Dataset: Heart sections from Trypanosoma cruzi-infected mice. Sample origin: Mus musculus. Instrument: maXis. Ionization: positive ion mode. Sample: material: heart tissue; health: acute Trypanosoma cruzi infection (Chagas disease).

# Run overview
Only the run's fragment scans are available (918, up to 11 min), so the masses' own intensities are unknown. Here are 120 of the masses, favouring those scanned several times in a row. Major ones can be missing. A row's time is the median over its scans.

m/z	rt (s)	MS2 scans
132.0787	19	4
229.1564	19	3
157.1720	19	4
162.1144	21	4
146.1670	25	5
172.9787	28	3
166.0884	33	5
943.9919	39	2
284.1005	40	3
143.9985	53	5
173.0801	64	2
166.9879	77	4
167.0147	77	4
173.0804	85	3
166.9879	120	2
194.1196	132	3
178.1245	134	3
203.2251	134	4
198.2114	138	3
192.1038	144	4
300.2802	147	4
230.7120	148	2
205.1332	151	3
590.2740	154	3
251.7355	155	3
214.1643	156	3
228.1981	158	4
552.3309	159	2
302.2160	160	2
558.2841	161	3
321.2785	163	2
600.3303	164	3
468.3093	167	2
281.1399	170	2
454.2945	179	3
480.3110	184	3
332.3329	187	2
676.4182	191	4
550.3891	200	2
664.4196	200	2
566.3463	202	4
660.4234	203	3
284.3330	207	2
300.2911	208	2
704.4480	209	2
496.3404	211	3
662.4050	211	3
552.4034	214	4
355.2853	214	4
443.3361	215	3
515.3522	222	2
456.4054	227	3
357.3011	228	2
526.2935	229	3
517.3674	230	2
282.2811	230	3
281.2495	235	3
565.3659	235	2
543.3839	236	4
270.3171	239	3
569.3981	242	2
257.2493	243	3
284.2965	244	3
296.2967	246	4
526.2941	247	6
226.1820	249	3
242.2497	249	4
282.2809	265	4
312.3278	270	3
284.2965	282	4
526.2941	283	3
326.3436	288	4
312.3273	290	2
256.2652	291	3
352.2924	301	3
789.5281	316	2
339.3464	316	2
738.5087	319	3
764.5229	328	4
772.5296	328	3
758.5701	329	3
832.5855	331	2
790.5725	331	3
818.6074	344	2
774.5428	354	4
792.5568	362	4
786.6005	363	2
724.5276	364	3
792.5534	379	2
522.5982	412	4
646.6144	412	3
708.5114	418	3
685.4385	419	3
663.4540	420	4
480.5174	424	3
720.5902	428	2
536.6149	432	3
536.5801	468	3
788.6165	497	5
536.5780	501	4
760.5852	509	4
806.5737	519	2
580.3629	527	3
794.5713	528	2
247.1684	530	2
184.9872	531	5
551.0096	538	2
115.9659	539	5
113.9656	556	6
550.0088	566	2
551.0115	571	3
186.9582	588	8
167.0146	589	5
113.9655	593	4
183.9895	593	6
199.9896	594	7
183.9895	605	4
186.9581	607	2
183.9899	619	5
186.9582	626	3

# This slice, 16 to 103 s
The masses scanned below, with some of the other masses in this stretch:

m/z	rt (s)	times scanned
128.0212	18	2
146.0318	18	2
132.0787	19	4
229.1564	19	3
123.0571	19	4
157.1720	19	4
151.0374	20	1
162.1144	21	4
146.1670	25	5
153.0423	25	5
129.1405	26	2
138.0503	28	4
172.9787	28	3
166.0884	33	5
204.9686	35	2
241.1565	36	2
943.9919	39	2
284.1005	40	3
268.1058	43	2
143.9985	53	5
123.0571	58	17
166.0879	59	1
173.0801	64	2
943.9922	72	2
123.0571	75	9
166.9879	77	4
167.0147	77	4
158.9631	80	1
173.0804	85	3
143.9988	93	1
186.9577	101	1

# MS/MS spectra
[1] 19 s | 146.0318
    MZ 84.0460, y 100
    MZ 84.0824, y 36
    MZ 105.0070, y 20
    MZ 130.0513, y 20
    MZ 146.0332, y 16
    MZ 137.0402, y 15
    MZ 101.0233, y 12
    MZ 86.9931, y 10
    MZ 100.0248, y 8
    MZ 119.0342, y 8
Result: Not annotated.

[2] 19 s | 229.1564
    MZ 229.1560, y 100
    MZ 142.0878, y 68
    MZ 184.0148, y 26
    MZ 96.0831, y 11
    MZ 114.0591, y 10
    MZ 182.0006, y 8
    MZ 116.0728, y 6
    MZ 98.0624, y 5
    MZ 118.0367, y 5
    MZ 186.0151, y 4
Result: [M]+ of C11H21N2O3; best candidate, uncertain: Tmap, CC(C(=O)N1CCCC1C(=O)[O-])[N+](C)(C)C. A better scan would help confirm this. Confidence 0.63.
Assigned peaks:
  229.1560 C11H21N2O3+ precursor
  142.0878 C7H12NO2+ (loss of C4H9NO)
Candidates for C11H20N2O3 [M]+, with the chance of each:
  Tmap, CC(C(=O)N1CCCC1C(=O)[O-])[N+](C)(C)C, p=63%
  none of these, p=37%

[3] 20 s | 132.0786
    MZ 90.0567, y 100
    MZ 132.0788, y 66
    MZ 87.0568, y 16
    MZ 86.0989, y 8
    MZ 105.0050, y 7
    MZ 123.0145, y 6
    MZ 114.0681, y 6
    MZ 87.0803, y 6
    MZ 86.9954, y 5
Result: Losses from the precursor: CH3NO to 87.0568. Low-mass fragments fit 90.0567 C3H8NO2+, 87.0568 C3H7N2O+.

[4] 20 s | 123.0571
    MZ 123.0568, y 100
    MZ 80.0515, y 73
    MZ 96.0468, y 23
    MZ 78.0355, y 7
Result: Losses from the precursor: HCN to 96.0468, HNCO to 80.0515, CH3NO to 78.0355.

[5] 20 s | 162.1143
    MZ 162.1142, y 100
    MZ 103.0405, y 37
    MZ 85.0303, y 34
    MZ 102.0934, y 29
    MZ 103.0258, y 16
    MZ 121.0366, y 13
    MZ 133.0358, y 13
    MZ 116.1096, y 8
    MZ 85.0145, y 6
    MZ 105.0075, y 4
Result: Tentative composition C7H16NO3+. A better scan would help confirm this.

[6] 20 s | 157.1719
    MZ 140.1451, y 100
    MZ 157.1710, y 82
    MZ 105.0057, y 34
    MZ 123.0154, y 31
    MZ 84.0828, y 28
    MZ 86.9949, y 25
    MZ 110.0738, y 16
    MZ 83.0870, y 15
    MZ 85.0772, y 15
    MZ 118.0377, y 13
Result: Losses from the precursor: NH3 to 140.1451. Low-mass fragments fit 140.1451 C9H18N+, 85.0772 C4H9N2+, 83.0870 C6H11+.

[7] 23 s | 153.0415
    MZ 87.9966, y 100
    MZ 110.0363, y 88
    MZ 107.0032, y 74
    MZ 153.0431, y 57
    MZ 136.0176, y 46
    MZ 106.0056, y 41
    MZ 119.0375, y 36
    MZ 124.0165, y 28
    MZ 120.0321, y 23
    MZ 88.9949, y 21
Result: Losses from the precursor: HNCO to 110.0363.

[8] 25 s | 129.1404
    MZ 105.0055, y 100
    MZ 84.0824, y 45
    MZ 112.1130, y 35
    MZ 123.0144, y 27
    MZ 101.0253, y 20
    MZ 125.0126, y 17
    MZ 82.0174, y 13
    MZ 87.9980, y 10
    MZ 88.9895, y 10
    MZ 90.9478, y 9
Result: Tentative composition C7H17N2+. Some main peaks are unassigned, so the spectrum may be mixed.

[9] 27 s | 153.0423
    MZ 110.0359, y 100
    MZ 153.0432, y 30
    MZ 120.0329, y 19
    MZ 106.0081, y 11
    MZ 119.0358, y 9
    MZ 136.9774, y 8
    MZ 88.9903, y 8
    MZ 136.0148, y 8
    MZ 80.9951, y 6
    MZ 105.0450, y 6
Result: C5H5N4O2+; most likely C5H4N4O2 as [M+H]+. No structure assigned. A better scan would help confirm this. Confidence 0.81.
Assigned peaks:
  110.0359 C4H4N3O+ (loss of HNCO)
Candidates for C5H4N4O2 [M+H]+, with the chance of each:
  Oxypurinol, O=c1nc2[nH][nH]cc-2c(=O)[nH]1, p=15%
  none of these, p=85%

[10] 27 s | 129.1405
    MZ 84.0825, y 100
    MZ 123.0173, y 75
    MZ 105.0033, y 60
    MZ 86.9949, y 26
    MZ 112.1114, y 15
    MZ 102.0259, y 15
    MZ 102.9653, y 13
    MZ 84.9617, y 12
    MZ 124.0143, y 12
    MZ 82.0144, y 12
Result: Tentative composition C7H17N2+. Some main peaks are unassigned, so the spectrum may be mixed.

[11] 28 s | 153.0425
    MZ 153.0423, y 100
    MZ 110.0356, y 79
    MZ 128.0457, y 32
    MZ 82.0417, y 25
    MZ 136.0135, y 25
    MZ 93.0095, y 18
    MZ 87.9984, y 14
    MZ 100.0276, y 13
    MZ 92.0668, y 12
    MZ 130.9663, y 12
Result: C5H5N4O2+; most likely C5H4N4O2 as [M+H]+. No structure assigned. A better scan would help confirm this. Confidence 0.72.
Assigned peaks:
  153.0423 C5H5N4O2+ precursor
  110.0356 C4H4N3O+ (loss of HNCO)
  93.0095 C4HN2O+ (loss of CH4N2O)
  82.0417 C3H4N3+ (loss of C2HNO2)

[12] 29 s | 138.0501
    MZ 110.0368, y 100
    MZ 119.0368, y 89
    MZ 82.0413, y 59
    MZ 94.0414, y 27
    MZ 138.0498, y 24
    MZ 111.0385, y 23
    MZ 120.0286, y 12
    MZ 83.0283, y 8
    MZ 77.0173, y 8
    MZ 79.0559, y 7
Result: Low-mass fragments fit 79.0559 C6H7+.

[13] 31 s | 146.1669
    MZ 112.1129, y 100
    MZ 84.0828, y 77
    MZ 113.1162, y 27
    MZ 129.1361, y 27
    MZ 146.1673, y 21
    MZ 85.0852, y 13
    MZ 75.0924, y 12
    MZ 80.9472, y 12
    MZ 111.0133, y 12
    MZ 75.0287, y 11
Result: The ion is C7H20N3+. Some main peaks are unassigned, so the spectrum may be mixed.

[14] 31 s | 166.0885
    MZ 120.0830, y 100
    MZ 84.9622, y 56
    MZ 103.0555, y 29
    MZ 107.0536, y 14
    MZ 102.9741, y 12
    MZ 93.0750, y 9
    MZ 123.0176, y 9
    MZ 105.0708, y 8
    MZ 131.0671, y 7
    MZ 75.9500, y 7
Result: Losses from the precursor: CH2O2 to 120.0830. Low-mass fragments fit 105.0708 C8H9+.

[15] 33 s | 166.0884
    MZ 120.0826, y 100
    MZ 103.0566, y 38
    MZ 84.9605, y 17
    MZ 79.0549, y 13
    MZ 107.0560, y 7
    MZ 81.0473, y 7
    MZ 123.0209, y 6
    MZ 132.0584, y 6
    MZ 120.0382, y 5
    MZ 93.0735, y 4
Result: Losses from the precursor: CH2O2 to 120.0826. Low-mass fragments fit 79.0549 C6H7+.

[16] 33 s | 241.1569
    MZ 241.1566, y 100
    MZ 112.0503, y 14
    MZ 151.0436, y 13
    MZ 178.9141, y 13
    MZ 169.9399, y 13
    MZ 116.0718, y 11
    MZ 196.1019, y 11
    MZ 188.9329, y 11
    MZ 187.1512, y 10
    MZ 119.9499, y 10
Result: Tentative composition C12H21N2O3+. A better scan would help confirm this.

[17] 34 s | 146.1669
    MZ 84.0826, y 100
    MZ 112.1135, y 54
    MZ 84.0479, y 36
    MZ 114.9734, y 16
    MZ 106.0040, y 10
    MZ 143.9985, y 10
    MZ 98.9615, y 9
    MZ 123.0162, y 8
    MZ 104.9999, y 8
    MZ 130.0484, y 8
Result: Tentative composition C7H20N3+. A better scan would help confirm this. Some main peaks are unassigned, so the spectrum may be mixed.

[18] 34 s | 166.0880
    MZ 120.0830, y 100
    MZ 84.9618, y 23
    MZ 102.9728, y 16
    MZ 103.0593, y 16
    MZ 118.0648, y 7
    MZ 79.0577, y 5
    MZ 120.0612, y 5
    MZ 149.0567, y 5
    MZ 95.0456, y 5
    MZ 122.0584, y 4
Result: Tentative composition C9H12NO2+. A better scan would help confirm this.

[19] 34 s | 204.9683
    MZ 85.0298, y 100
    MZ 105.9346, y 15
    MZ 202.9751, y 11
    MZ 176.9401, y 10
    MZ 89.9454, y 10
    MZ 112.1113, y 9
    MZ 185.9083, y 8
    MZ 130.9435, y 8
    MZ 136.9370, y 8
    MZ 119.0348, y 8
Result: Unknown.

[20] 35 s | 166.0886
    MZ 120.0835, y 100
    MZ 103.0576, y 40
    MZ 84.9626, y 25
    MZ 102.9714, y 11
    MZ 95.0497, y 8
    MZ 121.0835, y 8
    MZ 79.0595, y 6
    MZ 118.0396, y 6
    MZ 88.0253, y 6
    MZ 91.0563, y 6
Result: Ranked ion formulas (unconfirmed): C6H16NO2S+ 0.29. Losses from the precursor: CH2O2 to 120.0835.

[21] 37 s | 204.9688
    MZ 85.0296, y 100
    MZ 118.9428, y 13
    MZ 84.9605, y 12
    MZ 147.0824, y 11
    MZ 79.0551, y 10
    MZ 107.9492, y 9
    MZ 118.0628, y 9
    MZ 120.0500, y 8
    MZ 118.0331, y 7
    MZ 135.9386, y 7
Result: Not annotated.

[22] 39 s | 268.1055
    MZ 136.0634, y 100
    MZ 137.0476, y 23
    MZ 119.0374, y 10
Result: Likely Adenosine, Nc1ncnc2c1ncn2C1OC(CO)C(O)C1O (C10H13N5O4, [M+H]+). Confidence 0.84. Likely class: Purine nucleosides.
Candidates for C10H13N5O4 [M+H]+, with the chance of each:
  Adenosine, Nc1ncnc2c1ncn2C1OC(CO)C(O)C1O, p=84%
  none of these, p=16%

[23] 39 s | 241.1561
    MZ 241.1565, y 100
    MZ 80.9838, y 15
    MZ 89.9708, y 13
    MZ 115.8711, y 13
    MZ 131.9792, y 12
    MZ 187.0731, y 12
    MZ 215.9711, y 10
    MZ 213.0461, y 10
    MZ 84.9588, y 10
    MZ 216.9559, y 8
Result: Tentative composition C12H21N2O3+. A better scan would help confirm this.

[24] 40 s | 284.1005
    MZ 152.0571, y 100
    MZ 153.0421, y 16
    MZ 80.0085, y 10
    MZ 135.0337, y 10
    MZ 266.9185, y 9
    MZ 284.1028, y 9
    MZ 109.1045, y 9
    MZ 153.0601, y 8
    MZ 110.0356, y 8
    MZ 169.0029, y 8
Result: C10H14N5O5+; most likely C10H13N5O5 as [M+H]+. No structure assigned. A better scan would help confirm this. Confidence 0.87.
Assigned peaks:
  284.1028 C10H14N5O5+ precursor
  152.0571 C5H6N5O+
  110.0356 C4H4N3O+
Candidates for C10H13N5O5 [M+H]+, with the chance of each:
  Guanosine, Nc1nc2c(ncn2C2OC(CO)C(O)C2O)c(=O)[nH]1, p=26%
  Crotonoside, Nc1nc(O)nc2c1ncn2C1OC(CO)C(O)C1O, p=4%
  7-beta-Ribofuranosylguanine, Nc1nc2ncn(C3OC(CO)C(O)C3O)c2c(=O)[nH]1, p=4%
  Nc1nc2c(ncn2COC(CO)COC=O)c(=O)[nH]1, p=3%
  none of these, p=63%

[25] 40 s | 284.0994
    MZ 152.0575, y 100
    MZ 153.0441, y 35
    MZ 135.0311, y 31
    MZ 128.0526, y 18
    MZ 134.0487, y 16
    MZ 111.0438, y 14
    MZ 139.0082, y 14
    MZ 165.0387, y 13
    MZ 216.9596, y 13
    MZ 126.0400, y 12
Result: C10H14N5O5+; most likely C10H13N5O5 as [M+H]+. No structure assigned. Confidence 0.73.
Assigned peaks:
  152.0575 C5H6N5O+
  135.0311 C5H3N4O+
  111.0438 C6H7O2+
Candidates for C10H13N5O5 [M+H]+, with the chance of each:
  7-beta-Ribofuranosylguanine, Nc1nc2ncn(C3OC(CO)C(O)C3O)c2c(=O)[nH]1, p=8%
  Guanosine, Nc1nc2c(ncn2C2OC(CO)C(O)C2O)c(=O)[nH]1, p=4%
  none of these, p=88%

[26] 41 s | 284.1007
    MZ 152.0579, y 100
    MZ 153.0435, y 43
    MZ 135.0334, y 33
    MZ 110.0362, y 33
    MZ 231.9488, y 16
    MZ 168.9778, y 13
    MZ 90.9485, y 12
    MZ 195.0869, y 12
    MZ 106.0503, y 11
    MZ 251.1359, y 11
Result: [M+H]+ of C10H13N5O5; a weak lead is Guanosine, Nc1nc2c(ncn2C2OC(CO)C(O)C2O)c(=O)[nH]1 or something close to it. Confidence 0.68. Likely class: Purine nucleosides.
Assigned peaks:
  195.0869 C8H11N4O2+ (loss of C2H3NO3)
  152.0579 C5H6N5O+
  106.0503 C3H8NO3+
Candidates for C10H13N5O5 [M+H]+, with the chance of each:
  Guanosine, Nc1nc2c(ncn2C2OC(CO)C(O)C2O)c(=O)[nH]1, p=26%
  7-beta-Ribofuranosylguanine, Nc1nc2ncn(C3OC(CO)C(O)C3O)c2c(=O)[nH]1, p=12%
  none of these, p=62%

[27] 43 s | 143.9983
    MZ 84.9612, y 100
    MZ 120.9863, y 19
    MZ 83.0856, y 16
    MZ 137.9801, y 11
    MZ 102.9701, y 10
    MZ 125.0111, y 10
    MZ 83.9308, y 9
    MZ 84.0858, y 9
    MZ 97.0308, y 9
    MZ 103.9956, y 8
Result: Likely inorganic or metal-containing ion. A better scan would help confirm this. Confidence 0.70.

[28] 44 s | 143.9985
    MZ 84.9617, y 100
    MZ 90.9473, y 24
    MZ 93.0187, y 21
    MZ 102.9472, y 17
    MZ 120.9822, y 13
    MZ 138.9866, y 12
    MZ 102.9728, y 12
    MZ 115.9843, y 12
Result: Likely inorganic or metal-containing ion. A better scan would help confirm this. Confidence 0.52.

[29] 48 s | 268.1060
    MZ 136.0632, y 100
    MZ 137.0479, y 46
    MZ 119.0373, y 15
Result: Likely Adenosine, Nc1ncnc2c1ncn2C1OC(CO)C(O)C1O (C10H13N5O4, [M+H]+). Confidence 0.83. Likely class: Purine nucleosides.
Candidates for C10H13N5O4 [M+H]+, with the chance of each:
  Adenosine, Nc1ncnc2c1ncn2C1OC(CO)C(O)C1O, p=83%
  none of these, p=17%

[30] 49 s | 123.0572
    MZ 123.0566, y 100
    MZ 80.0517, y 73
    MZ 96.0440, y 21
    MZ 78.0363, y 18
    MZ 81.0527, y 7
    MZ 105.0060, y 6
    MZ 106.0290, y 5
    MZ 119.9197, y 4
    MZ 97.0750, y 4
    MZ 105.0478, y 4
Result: Losses from the precursor: HNCO to 80.0517, CH3NO to 78.0363.

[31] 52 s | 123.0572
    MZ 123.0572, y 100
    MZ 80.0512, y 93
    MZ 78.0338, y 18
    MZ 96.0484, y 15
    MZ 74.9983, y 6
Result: Losses from the precursor: HNCO to 80.0512. Low-mass fragments fit 80.0512 C5H6N+.

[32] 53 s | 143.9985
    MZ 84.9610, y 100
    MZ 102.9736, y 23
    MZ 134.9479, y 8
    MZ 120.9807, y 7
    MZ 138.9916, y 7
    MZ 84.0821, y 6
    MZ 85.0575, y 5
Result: Likely inorganic or metal-containing ion. Confidence 0.80.

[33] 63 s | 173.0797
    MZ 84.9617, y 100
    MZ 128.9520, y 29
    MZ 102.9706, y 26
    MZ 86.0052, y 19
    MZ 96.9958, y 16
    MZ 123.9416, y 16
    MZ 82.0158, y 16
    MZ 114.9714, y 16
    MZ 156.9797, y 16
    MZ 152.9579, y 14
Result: Tentative composition C8H13O4+. A better scan would help confirm this. Some main peaks are unassigned, so the spectrum may be mixed.

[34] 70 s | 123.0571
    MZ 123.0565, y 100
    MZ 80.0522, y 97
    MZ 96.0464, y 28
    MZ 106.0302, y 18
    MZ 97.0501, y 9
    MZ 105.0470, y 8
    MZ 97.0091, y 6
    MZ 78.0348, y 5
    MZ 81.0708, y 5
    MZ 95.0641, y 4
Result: Losses from the precursor: NH3 to 106.0302, HCN to 96.0464, HNCO to 80.0522. Low-mass fragments fit 78.0348 C5H4N+.

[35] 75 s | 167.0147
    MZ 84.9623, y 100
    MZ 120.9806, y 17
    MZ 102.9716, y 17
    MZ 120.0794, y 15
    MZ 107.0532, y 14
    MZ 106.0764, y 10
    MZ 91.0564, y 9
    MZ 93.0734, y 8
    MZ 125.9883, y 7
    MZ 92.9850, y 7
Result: Likely inorganic or metal-containing ion. Confidence 0.80.

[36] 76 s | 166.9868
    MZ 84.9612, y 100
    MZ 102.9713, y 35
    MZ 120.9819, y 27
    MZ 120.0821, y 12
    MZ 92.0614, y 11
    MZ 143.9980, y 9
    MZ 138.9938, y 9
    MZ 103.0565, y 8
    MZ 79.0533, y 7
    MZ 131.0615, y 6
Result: Likely inorganic or metal-containing ion. Confidence 0.80.

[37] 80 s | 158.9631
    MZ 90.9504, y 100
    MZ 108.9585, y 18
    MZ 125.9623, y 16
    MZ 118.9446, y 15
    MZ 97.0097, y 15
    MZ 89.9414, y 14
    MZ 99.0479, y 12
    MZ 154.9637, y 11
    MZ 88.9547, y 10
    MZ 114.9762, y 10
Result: Likely salt cluster ion. A better scan would help confirm this. Confidence 0.78.

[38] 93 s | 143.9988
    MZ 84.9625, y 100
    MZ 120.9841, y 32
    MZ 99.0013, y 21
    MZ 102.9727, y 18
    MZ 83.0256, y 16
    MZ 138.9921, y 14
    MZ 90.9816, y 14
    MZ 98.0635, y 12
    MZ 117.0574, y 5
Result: Likely inorganic or metal-containing ion. Confidence 0.80.

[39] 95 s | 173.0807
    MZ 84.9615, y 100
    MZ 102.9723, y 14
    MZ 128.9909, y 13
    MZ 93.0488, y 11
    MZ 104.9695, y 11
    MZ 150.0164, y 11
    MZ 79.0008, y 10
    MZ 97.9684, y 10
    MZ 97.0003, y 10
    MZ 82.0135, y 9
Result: Tentative composition C8H13O4+. A better scan would help confirm this. Some main peaks are unassigned, so the spectrum may be mixed.

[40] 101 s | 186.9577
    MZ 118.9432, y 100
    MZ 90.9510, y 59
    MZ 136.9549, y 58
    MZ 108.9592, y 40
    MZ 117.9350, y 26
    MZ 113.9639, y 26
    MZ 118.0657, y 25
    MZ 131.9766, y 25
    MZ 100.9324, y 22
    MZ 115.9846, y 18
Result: Likely inorganic or metal-containing ion. A better scan would help confirm this. Confidence 0.78.

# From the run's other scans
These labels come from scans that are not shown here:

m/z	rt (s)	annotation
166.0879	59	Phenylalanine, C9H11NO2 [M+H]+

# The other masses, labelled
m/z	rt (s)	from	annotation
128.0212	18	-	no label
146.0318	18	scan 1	no label
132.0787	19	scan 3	no label
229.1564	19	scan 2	tentatively Tmap, C11H21N2O3 [M]+
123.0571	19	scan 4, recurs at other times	no label (perhaps background, or a peak's tail)
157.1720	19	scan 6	no label
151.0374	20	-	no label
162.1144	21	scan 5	tentatively C7H16NO3+
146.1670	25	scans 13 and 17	probably C7H20N3+ (the spectrum may be mixed)
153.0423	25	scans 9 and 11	probably C5H4N4O2 [M+H]+
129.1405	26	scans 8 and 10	tentatively C7H17N2+ (the spectrum may be mixed)
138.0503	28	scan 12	no label
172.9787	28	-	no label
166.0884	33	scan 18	tentatively C9H12NO2+
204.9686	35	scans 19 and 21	no label
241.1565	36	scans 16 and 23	tentatively C12H21N2O3+
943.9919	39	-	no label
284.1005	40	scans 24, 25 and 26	tentatively Guanosine or an isomer, C10H13N5O5 [M+H]+
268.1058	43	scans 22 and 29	likely Adenosine, C10H13N5O4 [M+H]+
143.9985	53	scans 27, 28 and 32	probably an inorganic or metal-containing ion
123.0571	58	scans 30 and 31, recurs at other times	no label (perhaps background, or a peak's tail)
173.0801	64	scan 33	tentatively C8H13O4+ (the spectrum may be mixed)
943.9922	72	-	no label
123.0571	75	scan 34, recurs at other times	no label (perhaps background, or a peak's tail)
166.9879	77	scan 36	probably an inorganic or metal-containing ion
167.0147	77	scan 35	probably an inorganic or metal-containing ion
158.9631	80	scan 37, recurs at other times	probably a salt cluster ion (perhaps background, or a peak's tail)
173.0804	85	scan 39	tentatively C8H13O4+ (the spectrum may be mixed)
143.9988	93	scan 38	probably an inorganic or metal-containing ion
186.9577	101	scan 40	probably an inorganic or metal-containing ion